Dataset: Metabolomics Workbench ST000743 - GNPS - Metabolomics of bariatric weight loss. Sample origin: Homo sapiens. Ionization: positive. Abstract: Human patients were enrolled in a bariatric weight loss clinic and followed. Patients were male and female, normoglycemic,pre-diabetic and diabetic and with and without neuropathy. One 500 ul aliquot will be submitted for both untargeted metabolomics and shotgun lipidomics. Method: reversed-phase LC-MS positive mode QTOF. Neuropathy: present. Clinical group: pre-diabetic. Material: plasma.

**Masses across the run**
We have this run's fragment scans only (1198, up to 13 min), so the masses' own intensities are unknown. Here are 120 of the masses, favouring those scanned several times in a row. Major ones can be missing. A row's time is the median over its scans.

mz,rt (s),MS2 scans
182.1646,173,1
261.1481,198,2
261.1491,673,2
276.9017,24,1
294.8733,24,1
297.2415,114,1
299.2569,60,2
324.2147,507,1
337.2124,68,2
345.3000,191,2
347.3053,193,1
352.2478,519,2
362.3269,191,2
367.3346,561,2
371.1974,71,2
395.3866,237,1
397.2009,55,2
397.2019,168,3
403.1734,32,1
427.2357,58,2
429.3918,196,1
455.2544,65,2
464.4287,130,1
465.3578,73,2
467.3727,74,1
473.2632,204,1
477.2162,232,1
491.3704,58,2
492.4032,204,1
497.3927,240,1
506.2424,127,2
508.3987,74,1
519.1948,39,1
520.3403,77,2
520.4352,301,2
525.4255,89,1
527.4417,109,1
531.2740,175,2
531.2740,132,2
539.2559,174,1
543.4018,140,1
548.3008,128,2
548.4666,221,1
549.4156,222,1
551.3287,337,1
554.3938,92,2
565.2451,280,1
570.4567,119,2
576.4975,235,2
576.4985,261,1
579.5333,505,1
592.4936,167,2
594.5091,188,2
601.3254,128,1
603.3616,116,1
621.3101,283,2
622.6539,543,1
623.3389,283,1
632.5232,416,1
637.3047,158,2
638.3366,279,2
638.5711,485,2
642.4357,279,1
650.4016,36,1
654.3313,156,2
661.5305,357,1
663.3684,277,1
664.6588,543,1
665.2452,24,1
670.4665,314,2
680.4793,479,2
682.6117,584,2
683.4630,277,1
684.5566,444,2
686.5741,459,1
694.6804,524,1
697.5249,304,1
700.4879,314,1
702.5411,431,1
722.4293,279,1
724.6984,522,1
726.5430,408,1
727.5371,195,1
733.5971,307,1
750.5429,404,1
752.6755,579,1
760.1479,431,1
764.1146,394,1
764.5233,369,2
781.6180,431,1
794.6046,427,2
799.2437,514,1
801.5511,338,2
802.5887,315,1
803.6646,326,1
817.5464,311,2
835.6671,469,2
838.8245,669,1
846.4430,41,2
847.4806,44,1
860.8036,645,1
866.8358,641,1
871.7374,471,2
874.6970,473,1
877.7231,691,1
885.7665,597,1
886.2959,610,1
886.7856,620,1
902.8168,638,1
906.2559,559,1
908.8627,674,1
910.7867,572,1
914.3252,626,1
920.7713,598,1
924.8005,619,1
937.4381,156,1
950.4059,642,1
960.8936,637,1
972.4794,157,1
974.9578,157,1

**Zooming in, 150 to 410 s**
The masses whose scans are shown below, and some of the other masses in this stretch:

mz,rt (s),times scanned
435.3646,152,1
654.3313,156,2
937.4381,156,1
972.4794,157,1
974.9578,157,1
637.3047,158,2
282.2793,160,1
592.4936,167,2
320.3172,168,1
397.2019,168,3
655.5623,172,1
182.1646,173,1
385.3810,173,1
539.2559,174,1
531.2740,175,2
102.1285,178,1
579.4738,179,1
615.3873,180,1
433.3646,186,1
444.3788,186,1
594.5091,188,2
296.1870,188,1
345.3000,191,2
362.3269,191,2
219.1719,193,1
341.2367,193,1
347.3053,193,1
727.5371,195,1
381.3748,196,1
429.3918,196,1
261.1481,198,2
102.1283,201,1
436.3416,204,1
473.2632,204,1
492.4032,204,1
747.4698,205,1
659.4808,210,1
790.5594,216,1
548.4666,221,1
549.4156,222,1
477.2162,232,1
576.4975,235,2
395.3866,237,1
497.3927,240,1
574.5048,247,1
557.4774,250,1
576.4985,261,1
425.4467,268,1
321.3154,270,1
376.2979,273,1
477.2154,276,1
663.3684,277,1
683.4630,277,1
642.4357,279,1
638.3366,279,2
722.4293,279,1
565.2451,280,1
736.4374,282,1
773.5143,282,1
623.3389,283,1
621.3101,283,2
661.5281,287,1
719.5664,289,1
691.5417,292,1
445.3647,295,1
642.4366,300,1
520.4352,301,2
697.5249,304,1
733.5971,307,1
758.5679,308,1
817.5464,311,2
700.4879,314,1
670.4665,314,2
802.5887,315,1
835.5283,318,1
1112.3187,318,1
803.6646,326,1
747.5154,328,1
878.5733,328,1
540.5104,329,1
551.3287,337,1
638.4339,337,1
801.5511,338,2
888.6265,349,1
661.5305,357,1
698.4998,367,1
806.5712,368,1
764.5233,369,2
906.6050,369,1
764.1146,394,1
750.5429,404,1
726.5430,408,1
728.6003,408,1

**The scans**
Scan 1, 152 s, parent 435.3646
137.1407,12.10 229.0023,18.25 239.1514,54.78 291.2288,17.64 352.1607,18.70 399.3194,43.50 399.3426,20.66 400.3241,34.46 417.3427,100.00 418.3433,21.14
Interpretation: Precursor loses 2 H2O to 399.3426. Formula: undetermined. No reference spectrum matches.

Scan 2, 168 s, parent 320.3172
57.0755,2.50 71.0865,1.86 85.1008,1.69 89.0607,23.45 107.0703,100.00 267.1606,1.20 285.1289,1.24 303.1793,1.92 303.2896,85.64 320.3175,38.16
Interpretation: Precursor loses NH3 to 303.2896. Assigned product ions: 303.2896 C18H39O3+, 107.0703 C4H11O3+. [M+NH4]+ of C18H38O3; a weak lead is 2-(2-tetradecoxyethoxy)ethanol, CCCCCCCCCCCCCCOCCOCCO or something close to it.

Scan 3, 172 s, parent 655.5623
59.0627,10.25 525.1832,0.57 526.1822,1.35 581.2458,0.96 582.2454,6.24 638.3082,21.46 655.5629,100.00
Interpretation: Tentative composition C38H75N2O6+. Another ion of the same compound would help confirm this.

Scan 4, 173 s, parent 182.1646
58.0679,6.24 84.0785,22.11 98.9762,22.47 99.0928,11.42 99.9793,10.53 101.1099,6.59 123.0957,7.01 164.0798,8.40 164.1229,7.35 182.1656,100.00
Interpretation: Tentative composition C10H20N3+. The call may need more than this one scan.

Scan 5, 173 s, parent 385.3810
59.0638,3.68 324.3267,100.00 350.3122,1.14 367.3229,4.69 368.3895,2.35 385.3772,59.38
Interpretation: Tentative composition C23H49N2O2+.

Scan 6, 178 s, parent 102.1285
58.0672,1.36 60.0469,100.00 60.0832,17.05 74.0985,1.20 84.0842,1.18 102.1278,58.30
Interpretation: Tentative composition C6H16N+.

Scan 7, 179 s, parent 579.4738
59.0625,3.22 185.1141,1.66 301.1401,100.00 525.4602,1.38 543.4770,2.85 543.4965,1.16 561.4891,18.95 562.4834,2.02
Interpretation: Tentative composition C34H63N2O5+. Another ion of the same compound would help confirm this. Much of the strong signal is not assigned to this ion.

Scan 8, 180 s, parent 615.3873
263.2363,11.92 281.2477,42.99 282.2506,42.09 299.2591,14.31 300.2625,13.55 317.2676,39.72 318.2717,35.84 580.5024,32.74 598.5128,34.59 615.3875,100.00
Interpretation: Composition C34H56NaO8+; not identified further. Another ion of the same compound would help confirm this.

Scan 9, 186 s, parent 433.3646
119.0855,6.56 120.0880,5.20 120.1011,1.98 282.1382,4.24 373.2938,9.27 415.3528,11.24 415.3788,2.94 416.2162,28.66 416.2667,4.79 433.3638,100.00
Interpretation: Precursor loses H2O to 415.3528. Small ions: 120.1011 C5H14NO2+, 119.0855 C9H11+. Formula: undetermined. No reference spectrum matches.

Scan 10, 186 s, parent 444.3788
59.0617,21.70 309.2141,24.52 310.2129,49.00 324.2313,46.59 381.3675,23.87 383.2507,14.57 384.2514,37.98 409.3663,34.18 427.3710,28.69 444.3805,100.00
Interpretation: Formula: undetermined. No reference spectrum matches.

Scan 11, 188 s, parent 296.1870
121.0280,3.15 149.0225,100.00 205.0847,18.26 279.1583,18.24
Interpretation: Peaks explained: 279.1583 C16H23O4+, 149.0225 C8H5O3+. Likely Dibutyl phthalate, CCCCOC(=O)c1ccccc1C(=O)OCCCC or a close isomer (C16H22O4, [M+NH4]+). Likely class: Benzene and substituted derivatives.
Structure candidates for C16H22O4 [M+NH4]+, most likely first:
Dibutyl phthalate, CCCCOC(=O)c1ccccc1C(=O)OCCCC 45%
Diisobutyl phthalate, CC(C)COC(=O)c1ccccc1C(=O)OCC(C)C 3%
none of these 52%

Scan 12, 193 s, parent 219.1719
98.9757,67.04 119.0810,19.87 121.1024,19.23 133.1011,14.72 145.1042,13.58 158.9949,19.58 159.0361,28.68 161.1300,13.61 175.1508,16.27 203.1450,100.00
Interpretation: Formula: undetermined. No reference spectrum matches.

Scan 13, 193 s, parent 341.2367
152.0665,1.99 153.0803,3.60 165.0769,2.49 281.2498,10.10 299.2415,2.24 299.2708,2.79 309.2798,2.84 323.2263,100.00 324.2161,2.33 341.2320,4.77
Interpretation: Likely calcium adduct ion: CaC18H37O3+.

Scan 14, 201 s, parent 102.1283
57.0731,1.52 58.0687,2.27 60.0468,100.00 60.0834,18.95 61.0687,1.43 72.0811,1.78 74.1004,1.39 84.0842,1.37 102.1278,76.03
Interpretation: Tentative composition C6H16N+.

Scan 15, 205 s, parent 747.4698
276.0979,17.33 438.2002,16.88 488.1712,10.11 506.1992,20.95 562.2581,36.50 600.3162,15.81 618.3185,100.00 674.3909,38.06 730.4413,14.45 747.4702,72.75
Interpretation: Precursor loses NH3 to 730.4413. Formula candidates: C43H63N4O7+ 0.21. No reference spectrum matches.

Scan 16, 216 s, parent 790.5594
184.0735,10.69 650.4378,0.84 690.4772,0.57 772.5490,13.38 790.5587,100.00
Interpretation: Precursor loses H2O to 772.5490. Tentative composition C42H81NO10P+. Likely class: Glycerophospholipids.

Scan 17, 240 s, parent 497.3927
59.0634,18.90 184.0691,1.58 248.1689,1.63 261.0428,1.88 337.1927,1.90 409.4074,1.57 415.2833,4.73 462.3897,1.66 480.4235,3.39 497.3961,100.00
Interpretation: Tentative composition C28H53N2O5+. Another ion of the same compound would help confirm this.

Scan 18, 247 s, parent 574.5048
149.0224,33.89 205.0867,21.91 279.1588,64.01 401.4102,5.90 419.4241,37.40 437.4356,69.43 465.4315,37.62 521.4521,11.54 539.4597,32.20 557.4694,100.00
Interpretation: Tentative composition C33H68NO6+. A better scan would help confirm this.

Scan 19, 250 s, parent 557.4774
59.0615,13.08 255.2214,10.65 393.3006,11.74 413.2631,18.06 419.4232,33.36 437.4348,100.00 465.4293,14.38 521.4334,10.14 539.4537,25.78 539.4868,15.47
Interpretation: Fragments: 465.4293 C30H57O3+, 437.4348 C29H57O2+, 419.4232 C29H55O+. Tentative composition C33H65O6+.

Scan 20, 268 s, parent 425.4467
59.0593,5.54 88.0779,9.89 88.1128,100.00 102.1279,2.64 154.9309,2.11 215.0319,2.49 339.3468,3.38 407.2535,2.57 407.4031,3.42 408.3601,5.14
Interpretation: Small ions: 88.1128 C5H14N+. Formula candidates: C27H57N2O+ 0.38. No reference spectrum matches.

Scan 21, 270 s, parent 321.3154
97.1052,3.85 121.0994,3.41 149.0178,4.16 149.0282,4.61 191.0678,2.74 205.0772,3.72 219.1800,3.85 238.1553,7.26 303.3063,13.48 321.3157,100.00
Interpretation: Precursor loses H2O to 303.3063. Composition C22H41O+; not identified further.

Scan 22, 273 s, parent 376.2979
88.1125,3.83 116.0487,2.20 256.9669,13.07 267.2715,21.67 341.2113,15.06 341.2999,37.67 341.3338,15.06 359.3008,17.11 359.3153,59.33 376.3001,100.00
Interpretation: Tentative composition C22H43KNO+. Another ion of the same compound would help confirm this.

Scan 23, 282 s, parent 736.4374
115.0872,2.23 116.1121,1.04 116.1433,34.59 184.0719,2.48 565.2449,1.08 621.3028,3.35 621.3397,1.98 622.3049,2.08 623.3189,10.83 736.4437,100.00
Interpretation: Small ions: 116.1433 C7H18N+, 115.0872 C5H11N2O+. Formula candidates: C50H58NO4+ 0.27. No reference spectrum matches.

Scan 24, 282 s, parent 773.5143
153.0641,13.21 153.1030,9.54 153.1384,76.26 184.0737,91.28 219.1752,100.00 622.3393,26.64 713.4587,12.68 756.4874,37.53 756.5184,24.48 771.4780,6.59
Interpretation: Precursor loses NH3 to 756.4874. Small ions: 153.1384 C9H17N2+, 153.1030 C8H13N2O+. Formula: undetermined. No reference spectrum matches.

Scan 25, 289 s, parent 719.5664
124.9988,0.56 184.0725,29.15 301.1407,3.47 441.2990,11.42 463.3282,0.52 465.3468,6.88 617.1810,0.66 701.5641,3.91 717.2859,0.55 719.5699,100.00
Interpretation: Formula candidates: C39H80N2O7P+ 0.12. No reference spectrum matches.

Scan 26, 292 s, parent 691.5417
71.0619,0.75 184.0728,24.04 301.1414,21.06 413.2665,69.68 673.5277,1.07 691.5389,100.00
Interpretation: Formula candidates: C37H76N2O7P+ 0.22. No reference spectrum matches.

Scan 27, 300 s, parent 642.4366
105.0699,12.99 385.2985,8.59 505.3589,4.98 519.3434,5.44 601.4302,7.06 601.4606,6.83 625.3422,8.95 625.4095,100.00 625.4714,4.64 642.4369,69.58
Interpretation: Precursor loses NH3 to 625.4095. Tentative composition C38H60NO7+.
Structure candidates for C38H56O7 [M+NH4]+, most likely first:
CCCCCCCCCCCCCCCC(=O)OCC(O)C1OC(c2ccc(C)cc2)OC2COC(c3ccc(C)cc3)OC21 (in silico) 10%
none of these 90%

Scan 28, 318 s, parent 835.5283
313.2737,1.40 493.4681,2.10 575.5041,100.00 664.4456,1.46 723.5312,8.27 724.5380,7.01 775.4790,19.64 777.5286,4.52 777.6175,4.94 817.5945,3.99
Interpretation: Tentative composition C43H80O13P+. Another ion of the same compound would help confirm this.

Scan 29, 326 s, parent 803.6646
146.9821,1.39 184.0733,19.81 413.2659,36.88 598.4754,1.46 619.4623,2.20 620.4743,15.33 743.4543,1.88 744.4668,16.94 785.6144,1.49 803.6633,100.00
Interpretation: Tentatively the lipid SM 40:1;O3 (C45H91N2O7P, [M+H]+).

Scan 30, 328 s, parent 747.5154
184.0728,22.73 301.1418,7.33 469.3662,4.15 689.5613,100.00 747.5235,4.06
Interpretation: Tentative composition C40H76O10P+. Another ion of the same compound would help confirm this. Much of the strong signal is not assigned to this ion.

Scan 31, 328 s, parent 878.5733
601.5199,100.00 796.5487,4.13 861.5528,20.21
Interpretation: Likely the lipid PI 36:3 (C45H81O13P, [M+NH4]+).

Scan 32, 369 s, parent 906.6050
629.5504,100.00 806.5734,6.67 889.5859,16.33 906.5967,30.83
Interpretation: C47H89NO13P+; most likely C47H85O13P as [M+NH4]+. No structure assigned.

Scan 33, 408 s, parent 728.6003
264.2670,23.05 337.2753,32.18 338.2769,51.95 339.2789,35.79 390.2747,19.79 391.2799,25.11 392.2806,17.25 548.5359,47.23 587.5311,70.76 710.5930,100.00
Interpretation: Precursor loses H2O to 710.5930, C6H12O6 to 548.5359. Assigned product ions: 710.5930 C42H80NO7+, 337.2753 C21H37O3+, 264.2670 C18H34N+. C42H82NO8+; most likely C42H81NO8 as [M+H]+. No structure assigned. Likely class: Sphingolipids.

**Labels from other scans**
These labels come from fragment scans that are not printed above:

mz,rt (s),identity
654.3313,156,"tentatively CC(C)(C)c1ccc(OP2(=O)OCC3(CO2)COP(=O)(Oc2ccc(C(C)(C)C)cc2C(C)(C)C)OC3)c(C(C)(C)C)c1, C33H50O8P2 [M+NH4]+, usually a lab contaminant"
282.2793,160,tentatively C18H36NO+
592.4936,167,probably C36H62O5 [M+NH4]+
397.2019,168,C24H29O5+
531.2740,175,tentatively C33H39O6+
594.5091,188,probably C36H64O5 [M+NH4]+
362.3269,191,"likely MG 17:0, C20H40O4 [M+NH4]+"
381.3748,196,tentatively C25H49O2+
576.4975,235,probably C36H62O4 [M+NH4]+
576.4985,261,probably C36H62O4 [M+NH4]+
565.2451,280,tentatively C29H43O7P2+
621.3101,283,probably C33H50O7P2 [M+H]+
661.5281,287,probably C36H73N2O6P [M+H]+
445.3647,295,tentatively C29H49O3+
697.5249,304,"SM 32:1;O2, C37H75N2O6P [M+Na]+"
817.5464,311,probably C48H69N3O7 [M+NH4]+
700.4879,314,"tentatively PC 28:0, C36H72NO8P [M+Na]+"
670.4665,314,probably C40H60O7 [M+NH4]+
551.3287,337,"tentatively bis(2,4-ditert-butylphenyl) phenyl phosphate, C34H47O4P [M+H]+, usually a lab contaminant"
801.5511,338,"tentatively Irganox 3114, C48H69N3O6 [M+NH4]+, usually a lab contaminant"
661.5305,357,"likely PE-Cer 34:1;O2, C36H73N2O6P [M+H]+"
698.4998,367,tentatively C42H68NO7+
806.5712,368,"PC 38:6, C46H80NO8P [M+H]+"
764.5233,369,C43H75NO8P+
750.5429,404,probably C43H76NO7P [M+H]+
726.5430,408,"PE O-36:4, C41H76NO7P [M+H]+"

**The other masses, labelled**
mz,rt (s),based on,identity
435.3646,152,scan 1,unknown
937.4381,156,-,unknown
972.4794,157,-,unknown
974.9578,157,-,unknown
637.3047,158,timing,"probably [M+H]+ of the molecule that gives 654.3313 (C33H50O8P2), usually a lab contaminant"
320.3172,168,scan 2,"tentatively 2-(2-tetradecoxyethoxy)ethanol or an isomer, C18H38O3 [M+NH4]+, usually a lab contaminant"
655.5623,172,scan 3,tentatively C38H75N2O6+
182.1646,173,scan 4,tentatively C10H20N3+
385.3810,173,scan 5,tentatively C23H49N2O2+
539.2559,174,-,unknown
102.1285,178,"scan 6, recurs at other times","tentatively C6H16N+ (perhaps background, or a peak's tail)"
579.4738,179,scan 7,tentatively C34H63N2O5+ (the spectrum may be mixed)
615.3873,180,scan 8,probably C34H56NaO8+
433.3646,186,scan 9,unknown
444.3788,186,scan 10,unknown
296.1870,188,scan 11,"likely Dibutyl phthalate or an isomer, C16H22O4 [M+NH4]+, usually a lab contaminant"
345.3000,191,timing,probably [M+H]+ of the molecule that gives 362.3269 (likely MG 17:0)
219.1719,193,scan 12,unknown
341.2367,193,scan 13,probably a calcium adduct ion
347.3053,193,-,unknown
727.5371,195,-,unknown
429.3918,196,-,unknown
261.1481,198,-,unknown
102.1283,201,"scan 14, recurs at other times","tentatively C6H16N+ (perhaps background, or a peak's tail)"
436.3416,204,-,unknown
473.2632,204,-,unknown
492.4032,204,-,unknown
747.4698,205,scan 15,unknown
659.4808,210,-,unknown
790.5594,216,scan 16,tentatively C42H81NO10P+
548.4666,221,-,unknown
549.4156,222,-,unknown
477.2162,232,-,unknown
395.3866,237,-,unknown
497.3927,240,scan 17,tentatively C28H53N2O5+
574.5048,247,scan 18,tentatively C33H68NO6+
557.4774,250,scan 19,tentatively C33H65O6+
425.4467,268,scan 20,unknown
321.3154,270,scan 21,probably C22H41O+
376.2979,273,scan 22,tentatively C22H43KNO+
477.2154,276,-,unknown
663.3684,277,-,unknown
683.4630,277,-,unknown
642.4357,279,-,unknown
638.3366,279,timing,probably [M+NH4]+ of the molecule that gives 621.3101 (C33H50O7P2)
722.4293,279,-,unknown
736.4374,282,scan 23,unknown
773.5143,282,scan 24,unknown
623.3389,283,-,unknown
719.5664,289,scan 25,unknown
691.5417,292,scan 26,unknown
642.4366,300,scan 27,tentatively C38H60NO7+
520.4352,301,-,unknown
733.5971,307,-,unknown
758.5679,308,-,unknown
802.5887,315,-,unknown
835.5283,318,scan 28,tentatively C43H80O13P+
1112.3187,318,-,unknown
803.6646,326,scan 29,"tentatively SM 40:1;O3, C45H91N2O7P [M+H]+"
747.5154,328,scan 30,tentatively C40H76O10P+ (the spectrum may be mixed)
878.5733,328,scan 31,"likely PI 36:3, C45H81O13P [M+NH4]+"
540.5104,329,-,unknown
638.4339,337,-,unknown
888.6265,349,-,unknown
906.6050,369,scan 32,probably C47H85O13P [M+NH4]+
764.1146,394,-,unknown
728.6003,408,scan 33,probably C42H81NO8 [M+H]+

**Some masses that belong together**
- At 156 s, 2 masses probably come from one molecule, tentatively CC(C)(C)c1ccc(OP2(=O)OCC3(CO2)COP(=O)(Oc2ccc(C(C)(C)C)cc2C(C)(C)C)OC3)c(C(C)(C)C)c1 (C33H50O8P2), usually a lab contaminant: 654.3313 [M+NH4]+ and 637.3047 [M+H]+.
- At 191 s, 2 masses probably come from one molecule, likely MG 17:0 (C20H40O4): 362.3269 [M+NH4]+ and 345.3000 [M+H]+.
- At 283 s, 2 masses probably come from one molecule, C33H50O7P2: 621.3101 [M+H]+ and 638.3366 [M+NH4]+.